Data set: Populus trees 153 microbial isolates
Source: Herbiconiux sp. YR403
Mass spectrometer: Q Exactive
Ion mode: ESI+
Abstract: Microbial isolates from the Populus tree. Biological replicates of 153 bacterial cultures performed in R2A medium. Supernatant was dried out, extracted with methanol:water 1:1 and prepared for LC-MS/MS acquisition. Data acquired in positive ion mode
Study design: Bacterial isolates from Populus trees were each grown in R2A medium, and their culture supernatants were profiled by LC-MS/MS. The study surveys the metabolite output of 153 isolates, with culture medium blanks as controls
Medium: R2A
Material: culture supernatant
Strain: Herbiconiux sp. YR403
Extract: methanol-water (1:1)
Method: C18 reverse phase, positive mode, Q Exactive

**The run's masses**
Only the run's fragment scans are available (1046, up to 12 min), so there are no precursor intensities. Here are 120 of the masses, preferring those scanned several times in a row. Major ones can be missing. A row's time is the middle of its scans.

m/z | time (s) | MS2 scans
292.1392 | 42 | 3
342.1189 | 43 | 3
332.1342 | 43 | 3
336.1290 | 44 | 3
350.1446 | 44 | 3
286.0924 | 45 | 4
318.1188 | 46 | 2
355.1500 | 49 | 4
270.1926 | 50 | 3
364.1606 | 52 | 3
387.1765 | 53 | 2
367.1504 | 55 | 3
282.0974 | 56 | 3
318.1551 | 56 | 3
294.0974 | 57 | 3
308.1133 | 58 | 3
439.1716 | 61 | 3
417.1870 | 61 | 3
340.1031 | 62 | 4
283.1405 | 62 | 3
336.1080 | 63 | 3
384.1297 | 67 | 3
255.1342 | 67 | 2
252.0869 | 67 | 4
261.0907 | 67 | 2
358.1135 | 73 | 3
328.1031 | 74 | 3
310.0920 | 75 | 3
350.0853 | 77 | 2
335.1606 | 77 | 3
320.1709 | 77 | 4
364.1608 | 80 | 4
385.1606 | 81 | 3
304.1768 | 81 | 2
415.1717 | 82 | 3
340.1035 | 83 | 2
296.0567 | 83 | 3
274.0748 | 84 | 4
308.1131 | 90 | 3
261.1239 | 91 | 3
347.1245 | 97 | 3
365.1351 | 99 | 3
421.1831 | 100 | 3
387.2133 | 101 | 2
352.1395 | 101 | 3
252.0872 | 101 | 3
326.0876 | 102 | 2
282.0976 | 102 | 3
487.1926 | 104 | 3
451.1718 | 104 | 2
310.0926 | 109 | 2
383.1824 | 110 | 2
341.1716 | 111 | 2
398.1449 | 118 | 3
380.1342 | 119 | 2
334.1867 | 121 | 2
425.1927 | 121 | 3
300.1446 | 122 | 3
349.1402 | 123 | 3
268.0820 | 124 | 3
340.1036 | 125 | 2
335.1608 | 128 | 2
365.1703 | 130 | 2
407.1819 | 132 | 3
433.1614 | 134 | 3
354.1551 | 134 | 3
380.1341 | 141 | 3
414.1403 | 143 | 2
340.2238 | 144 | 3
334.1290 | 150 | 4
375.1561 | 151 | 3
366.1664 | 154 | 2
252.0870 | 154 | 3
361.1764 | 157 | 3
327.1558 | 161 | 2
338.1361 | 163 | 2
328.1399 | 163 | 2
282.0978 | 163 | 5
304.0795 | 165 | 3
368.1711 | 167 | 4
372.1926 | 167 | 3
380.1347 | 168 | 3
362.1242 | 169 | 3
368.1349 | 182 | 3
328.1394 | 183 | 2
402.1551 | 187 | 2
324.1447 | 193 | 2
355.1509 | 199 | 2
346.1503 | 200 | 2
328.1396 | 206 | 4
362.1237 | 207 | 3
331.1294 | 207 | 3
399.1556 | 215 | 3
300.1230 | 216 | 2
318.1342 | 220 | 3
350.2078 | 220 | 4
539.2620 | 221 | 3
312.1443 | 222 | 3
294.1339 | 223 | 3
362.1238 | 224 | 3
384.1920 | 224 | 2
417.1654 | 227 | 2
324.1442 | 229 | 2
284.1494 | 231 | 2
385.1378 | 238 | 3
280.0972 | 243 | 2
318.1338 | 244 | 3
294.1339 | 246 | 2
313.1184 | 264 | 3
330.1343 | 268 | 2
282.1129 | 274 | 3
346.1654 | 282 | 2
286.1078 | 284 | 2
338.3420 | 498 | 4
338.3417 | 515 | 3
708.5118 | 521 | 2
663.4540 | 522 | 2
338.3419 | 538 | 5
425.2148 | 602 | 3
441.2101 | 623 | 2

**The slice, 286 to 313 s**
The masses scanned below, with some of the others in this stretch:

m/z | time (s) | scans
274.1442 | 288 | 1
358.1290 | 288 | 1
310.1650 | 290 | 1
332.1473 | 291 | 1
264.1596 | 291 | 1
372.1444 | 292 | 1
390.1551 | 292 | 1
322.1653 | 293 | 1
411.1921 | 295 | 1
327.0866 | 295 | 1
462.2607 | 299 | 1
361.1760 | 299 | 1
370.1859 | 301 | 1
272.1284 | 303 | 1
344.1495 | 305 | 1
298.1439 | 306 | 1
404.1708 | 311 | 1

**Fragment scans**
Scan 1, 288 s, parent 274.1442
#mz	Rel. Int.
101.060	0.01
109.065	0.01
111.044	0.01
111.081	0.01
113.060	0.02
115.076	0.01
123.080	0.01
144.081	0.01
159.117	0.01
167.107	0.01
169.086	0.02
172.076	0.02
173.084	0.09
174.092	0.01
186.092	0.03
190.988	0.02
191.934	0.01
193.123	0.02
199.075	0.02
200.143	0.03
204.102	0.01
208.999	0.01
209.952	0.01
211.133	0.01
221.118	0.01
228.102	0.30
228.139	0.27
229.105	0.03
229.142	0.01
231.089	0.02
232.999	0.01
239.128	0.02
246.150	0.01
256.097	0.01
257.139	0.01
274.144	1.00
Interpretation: Ion formula C16H20NO3+; adduct and structure open.
Annotated peaks:
- 274.144: C16H20NO3+ (precursor)
- 228.139: C15H18NO+ loss of CH2O2
- 228.102: C14H14NO2+ loss of C2H6O
- 221.118: C13H17O3+ loss of C3H3N
- 200.143: C14H18N+ loss of C2H2O3
- 199.075: C13H11O2+ loss of C3H9NO
- 193.123: C12H17O2+ loss of C4H3NO
- 186.092: C12H12NO+ loss of C4H8O2
- 173.084: C11H11NO+•
- 172.076: C11H10NO+
- 169.086: C9H13O3+
- 159.117: C12H15+
- 123.080: C8H11O+
- 113.060: C6H9O2+
- 111.081: C7H11O+

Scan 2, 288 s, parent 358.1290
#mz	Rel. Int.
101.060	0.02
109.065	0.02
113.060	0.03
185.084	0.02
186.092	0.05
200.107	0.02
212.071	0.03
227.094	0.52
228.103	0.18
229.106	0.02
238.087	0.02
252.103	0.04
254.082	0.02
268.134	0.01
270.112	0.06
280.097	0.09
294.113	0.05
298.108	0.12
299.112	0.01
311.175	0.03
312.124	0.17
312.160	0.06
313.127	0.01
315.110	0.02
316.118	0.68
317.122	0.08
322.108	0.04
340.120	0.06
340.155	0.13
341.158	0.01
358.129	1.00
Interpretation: Tentative composition C19H20NO6+.
Annotated peaks:
- 358.129: C19H20NO6+ (precursor)
- 322.108: C19H16NO4+ loss of 2 H2O
- 316.118: C17H18NO5+ loss of C2H2O
- 312.124: C18H18NO4+ loss of CH2O2
- 298.108: C17H16NO4+ loss of C2H4O2
- 294.113: C18H16NO3+ loss of CH2O2 + H2O
- 280.097: C17H14NO3+ loss of C2H6O3
- 270.112: C16H16NO3+ loss of C3H4O3
- 252.103: C16H14NO2+
- 228.103: C14H14NO2+
- 227.094: C14H13NO2+•
- 212.071: C13H10NO2+
- 186.092: C12H12NO+
- 113.060: C6H9O2+

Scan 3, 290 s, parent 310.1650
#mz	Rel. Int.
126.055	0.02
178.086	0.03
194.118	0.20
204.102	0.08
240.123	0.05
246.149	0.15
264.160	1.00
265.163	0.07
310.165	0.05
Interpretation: Ion formula C16H24NO5+; adduct and structure open.
Annotated peaks:
- 310.165: C16H24NO5+ (precursor)
- 264.160: C15H22NO3+ loss of CH2O2
- 246.149: C15H20NO2+ loss of CH2O2 + H2O
- 240.123: C12H18NO4+ loss of C4H6O
- 204.102: C12H14NO2+
- 194.118: C11H16NO2+

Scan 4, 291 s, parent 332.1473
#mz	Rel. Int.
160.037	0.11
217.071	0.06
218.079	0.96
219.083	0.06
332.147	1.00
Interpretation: Tentative composition C16H23NNaO5+.
Annotated peaks:
- 332.147: C16H23NNaO5+ (precursor)
- 218.079: C10H13NNaO3+
- 160.037: C7H7NNaO2+

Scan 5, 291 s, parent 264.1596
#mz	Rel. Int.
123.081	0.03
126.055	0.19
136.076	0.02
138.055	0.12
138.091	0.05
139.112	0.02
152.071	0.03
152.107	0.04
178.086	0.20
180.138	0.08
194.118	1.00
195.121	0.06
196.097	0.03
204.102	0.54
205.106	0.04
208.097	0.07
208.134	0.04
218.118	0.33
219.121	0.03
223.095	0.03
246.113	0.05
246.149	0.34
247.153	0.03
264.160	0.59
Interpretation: Ion formula C15H22NO3+; adduct and structure open.
Annotated peaks:
- 264.160: C15H22NO3+ (precursor)
- 246.149: C15H20NO2+ loss of H2O
- 218.118: C13H16NO2+ loss of C2H6O
- 208.097: C11H14NO3+ loss of C4H8
- 204.102: C12H14NO2+ loss of C3H8O
- 194.118: C11H16NO2+ loss of C4H6O
- 180.138: C11H18NO+ loss of C4H4O2
- 178.086: C10H12NO2+ loss of C5H10O
- 152.107: C9H14NO+
- 138.091: C8H12NO+
- 138.055: C7H8NO2+

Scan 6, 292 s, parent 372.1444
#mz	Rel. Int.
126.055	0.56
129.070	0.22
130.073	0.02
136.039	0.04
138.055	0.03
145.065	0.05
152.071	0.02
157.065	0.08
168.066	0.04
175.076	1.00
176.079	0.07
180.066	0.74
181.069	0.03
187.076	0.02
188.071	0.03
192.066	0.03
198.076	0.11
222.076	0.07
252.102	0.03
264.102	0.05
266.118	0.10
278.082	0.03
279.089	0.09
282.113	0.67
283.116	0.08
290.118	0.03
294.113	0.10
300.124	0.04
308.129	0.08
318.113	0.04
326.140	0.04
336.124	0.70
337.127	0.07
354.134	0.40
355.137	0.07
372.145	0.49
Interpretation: C20H22NO6+; most likely C20H21NO6 as [M+H]+. No structure assigned.
Annotated peaks:
- 372.145: C20H22NO6+ (precursor)
- 354.134: C20H20NO5+ loss of H2O
- 336.124: C20H18NO4+ loss of 2 H2O
- 308.129: C19H18NO3+ loss of CH2O2 + H2O
- 300.124: C17H18NO4+ loss of C3H4O2
- 294.113: C18H16NO3+ loss of C2H6O3
- 282.113: C17H16NO3+ loss of C3H6O3
- 266.118: C17H16NO2+
- 264.102: C17H14NO2+
- 222.076: C11H12NO4+
- 198.076: C9H12NO4+
- 180.066: C9H10NO3+
- 175.076: C11H11O2+
- 168.066: C8H10NO3+
- 157.065: C11H9O+
- 145.065: C10H9O+
- 129.070: C10H9+

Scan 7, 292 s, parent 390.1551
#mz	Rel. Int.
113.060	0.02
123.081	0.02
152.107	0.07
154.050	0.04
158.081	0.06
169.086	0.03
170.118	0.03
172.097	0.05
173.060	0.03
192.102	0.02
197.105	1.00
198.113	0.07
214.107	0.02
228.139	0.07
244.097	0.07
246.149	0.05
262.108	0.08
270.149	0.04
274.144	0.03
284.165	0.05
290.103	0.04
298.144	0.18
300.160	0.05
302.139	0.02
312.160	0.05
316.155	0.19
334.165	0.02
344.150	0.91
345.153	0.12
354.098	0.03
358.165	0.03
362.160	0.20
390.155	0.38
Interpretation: C20H24NO7+; most likely C20H23NO7 as [M+H]+. No structure assigned.
Annotated peaks:
- 390.155: C20H24NO7+ (precursor)
- 362.160: C19H24NO6+ loss of CO
- 344.150: C19H22NO5+ loss of CH2O2
- 316.155: C18H22NO4+ loss of C2H2O3
- 312.160: C19H22NO3+ loss of CH2O4
- 300.160: C18H22NO3+ loss of C2H2O4
- 298.144: C18H20NO3+ loss of C2H4O4
- 290.103: C15H16NO5+
- 284.165: C18H22NO2+
- 262.108: C14H16NO4+
- 246.149: C15H20NO2+
- 244.097: C14H14NO3+
- 228.139: C15H18NO+
- 198.113: C10H16NO3+
- 197.105: C10H15NO3+•
- 172.097: C8H14NO3+
- 158.081: C7H12NO3+
- 154.050: C7H8NO3+
- 152.107: C9H14NO+

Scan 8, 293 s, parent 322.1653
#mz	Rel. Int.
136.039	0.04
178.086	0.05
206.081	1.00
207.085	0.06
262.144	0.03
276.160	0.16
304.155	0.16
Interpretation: C17H24NO5+; most likely C17H23NO5 as [M+H]+. No structure assigned.
Annotated peaks:
- 304.155: C17H22NO4+ loss of H2O
- 276.160: C16H22NO3+ loss of CH2O2
- 206.081: C11H12NO3+
- 178.086: C10H12NO2+

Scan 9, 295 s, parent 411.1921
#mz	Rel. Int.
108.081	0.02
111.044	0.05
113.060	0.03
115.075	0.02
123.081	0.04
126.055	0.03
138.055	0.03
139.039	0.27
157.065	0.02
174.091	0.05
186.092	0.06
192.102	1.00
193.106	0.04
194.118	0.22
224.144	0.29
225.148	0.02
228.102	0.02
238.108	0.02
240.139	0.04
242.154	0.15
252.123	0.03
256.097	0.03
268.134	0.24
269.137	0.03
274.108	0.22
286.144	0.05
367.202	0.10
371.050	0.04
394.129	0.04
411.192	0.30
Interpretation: C23H27N2O5+; most likely C23H26N2O5 as [M+H]+. No structure assigned.
Annotated peaks:
- 411.192: C23H27N2O5+ (precursor)
- 367.202: C22H27N2O3+ loss of CO2
- 286.144: C17H20NO3+
- 274.108: C15H16NO4+
- 268.134: C17H18NO2+
- 242.154: C16H20NO+
- 240.139: C16H18NO+
- 224.144: C16H18N+
- 194.118: C11H16NO2+
- 192.102: C11H14NO2+
- 186.092: C12H12NO+
- 174.091: C11H12NO+
- 139.039: C7H7O3+
- 111.044: C6H7O2+

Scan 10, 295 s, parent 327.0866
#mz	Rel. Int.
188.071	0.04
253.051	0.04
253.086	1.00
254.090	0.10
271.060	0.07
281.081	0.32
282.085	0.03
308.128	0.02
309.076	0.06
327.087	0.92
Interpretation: Ion formula C18H15O6+; adduct and structure open.
Annotated peaks:
- 327.087: C18H15O6+ (precursor)
- 309.076: C18H13O5+ loss of H2O
- 281.081: C17H13O4+ loss of CH2O2
- 271.060: C15H11O5+ loss of C3H4O
- 253.086: C16H13O3+ loss of C2H2O3

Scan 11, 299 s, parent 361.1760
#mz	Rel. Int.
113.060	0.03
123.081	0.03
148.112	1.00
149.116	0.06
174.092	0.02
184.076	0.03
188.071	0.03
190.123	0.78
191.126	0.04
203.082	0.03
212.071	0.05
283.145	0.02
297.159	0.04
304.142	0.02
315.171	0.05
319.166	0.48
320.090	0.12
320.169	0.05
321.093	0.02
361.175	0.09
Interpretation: C19H25N2O5+; most likely C19H24N2O5 as [M+H]+. No structure assigned.
Annotated peaks:
- 361.175: C19H25N2O5+ (precursor)
- 319.166: C17H23N2O4+ loss of C2H2O
- 315.171: C18H23N2O3+ loss of CH2O2
- 297.159: C18H21N2O2+ loss of CH2O2 + H2O
- 212.071: C13H10NO2+
- 190.123: C12H16NO+
- 148.112: C10H14N+

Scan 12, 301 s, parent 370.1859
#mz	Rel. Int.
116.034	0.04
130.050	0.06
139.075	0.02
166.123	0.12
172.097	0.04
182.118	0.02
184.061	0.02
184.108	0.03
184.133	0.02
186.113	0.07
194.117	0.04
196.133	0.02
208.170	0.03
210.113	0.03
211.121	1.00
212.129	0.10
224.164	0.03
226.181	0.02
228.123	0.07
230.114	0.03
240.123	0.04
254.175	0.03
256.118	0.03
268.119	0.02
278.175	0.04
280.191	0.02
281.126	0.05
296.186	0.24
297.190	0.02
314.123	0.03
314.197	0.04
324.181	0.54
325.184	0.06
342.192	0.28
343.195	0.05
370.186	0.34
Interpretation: Tentative composition C18H28NO7+.
Annotated peaks:
- 370.186: C18H28NO7+ (precursor)
- 342.192: C17H28NO6+ loss of CO
- 324.181: C17H26NO5+ loss of CH2O2
- 296.186: C16H26NO4+ loss of C2H2O3
- 240.123: C12H18NO4+
- 228.123: C11H18NO4+
- 212.129: C11H18NO3+
- 211.121: C11H17NO3+•
- 186.113: C9H16NO3+
- 166.123: C10H16NO+
- 130.050: C5H8NO3+

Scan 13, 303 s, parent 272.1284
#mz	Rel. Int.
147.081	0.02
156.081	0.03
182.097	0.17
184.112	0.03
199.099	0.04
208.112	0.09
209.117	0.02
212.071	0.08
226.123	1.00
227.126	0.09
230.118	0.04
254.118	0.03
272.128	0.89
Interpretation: C16H18NO3+; most likely C16H17NO3 as [M+H]+. No structure assigned.
Annotated peaks:
- 272.128: C16H18NO3+ (precursor)
- 230.118: C14H16NO2+ loss of C2H2O
- 226.123: C15H16NO+ loss of CH2O2
- 212.071: C13H10NO2+ loss of C3H8O
- 208.112: C15H14N+ loss of CH2O2 + H2O
- 182.097: C13H12N+ loss of C3H6O3

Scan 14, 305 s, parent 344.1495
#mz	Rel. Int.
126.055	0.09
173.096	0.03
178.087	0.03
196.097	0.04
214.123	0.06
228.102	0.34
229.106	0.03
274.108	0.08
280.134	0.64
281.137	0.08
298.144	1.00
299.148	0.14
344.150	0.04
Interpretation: C19H22NO5+; most likely C19H21NO5 as [M+H]+. No structure assigned.
Annotated peaks:
- 344.150: C19H22NO5+ (precursor)
- 298.144: C18H20NO3+ loss of CH2O2
- 280.134: C18H18NO2+ loss of CH2O2 + H2O
- 274.108: C15H16NO4+ loss of C4H6O
- 228.102: C14H14NO2+
- 214.123: C14H16NO+
- 196.097: C10H14NO3+
Ranked candidates for C19H21NO5 [M+H]+:
- 9% CCCC(=O)c1c(O)cc(C)n(C(Cc2ccccc2)C(=O)O)c1=O (in silico)
- 4% C=CC1C(O)OC=C2C(=O)N(C(Cc3ccccc3)C(=O)O)CCC21 (in silico)
- 87% not listed

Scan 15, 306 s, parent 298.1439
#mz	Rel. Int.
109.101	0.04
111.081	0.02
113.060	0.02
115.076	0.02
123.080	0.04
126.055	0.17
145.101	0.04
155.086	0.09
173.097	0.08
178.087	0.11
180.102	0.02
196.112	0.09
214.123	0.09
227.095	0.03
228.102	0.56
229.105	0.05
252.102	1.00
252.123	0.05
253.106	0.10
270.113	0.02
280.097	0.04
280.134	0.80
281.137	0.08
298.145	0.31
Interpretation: Ion formula C18H20NO3+; adduct and structure open.
Annotated peaks:
- 298.145: C18H20NO3+ (precursor)
- 280.134: C18H18NO2+ loss of H2O
- 252.102: C16H14NO2+ loss of C2H6O
- 228.102: C14H14NO2+ loss of C4H6O
- 214.123: C14H16NO+ loss of C4H4O2
- 196.112: C14H14N+
- 178.087: C10H12NO2+
- 173.097: C12H13O+
- 155.086: C12H11+
- 145.101: C11H13+
- 123.080: C8H11O+

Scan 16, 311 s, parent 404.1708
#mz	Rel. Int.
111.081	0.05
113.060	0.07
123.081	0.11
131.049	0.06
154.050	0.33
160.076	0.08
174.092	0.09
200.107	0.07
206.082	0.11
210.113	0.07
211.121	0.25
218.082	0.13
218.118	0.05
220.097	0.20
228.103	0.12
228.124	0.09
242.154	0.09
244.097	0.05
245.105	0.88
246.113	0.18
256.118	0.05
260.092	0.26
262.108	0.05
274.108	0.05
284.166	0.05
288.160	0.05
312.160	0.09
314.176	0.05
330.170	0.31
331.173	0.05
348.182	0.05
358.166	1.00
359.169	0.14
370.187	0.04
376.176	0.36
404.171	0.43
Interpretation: Tentative composition C21H26NO7+.
Annotated peaks:
- 404.171: C21H26NO7+ (precursor)
- 376.176: C20H26NO6+ loss of CO
- 358.166: C20H24NO5+ loss of CH2O2
- 348.182: C19H26NO5+ loss of C2O2
- 330.170: C19H24NO4+ loss of C2H2O3
- 314.176: C19H24NO3+ loss of C2H2O4
- 312.160: C19H22NO3+ loss of C2H4O4
- 288.160: C17H22NO3+
- 284.166: C18H22NO2+
- 274.108: C15H16NO4+
- 262.108: C14H16NO4+
- 260.092: C14H14NO4+
- 256.118: C12H18NO5+
- 246.113: C14H16NO3+
- 245.105: C14H15NO3+•
- 244.097: C14H14NO3+
- 242.154: C16H20NO+
- 228.124: C11H18NO4+
- 228.103: C14H14NO2+
- 220.097: C12H14NO3+
- 218.118: C13H16NO2+
- 218.082: C12H12NO3+
- 211.121: C11H17NO3+•
- 210.113: C11H16NO3+
- 206.082: C11H12NO3+
- 200.107: C13H14NO+
- 174.092: C11H12NO+
- 160.076: C10H10NO+
- 154.050: C7H8NO3+
- 131.049: C9H7O+
- 123.081: C8H11O+
- 113.060: C6H9O2+
- 111.081: C7H11O+

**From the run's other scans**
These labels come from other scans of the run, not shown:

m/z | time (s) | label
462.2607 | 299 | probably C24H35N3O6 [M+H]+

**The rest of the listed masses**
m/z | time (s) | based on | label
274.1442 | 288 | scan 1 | C16H20NO3+
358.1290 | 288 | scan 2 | tentatively C19H20NO6+
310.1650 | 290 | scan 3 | C16H24NO5+
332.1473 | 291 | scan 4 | tentatively C16H23NNaO5+
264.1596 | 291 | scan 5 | C15H22NO3+
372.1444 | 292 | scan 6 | probably C20H21NO6 [M+H]+
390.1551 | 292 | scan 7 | probably C20H23NO7 [M+H]+
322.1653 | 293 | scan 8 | probably C17H23NO5 [M+H]+
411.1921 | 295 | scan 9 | probably C23H26N2O5 [M+H]+
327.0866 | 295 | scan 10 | C18H15O6+
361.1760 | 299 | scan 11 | probably C19H24N2O5 [M+H]+
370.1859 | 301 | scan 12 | tentatively C18H28NO7+
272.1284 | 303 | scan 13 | probably C16H17NO3 [M+H]+
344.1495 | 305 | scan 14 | probably C19H21NO5 [M+H]+
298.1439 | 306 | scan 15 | C18H20NO3+
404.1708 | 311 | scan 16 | tentatively C21H26NO7+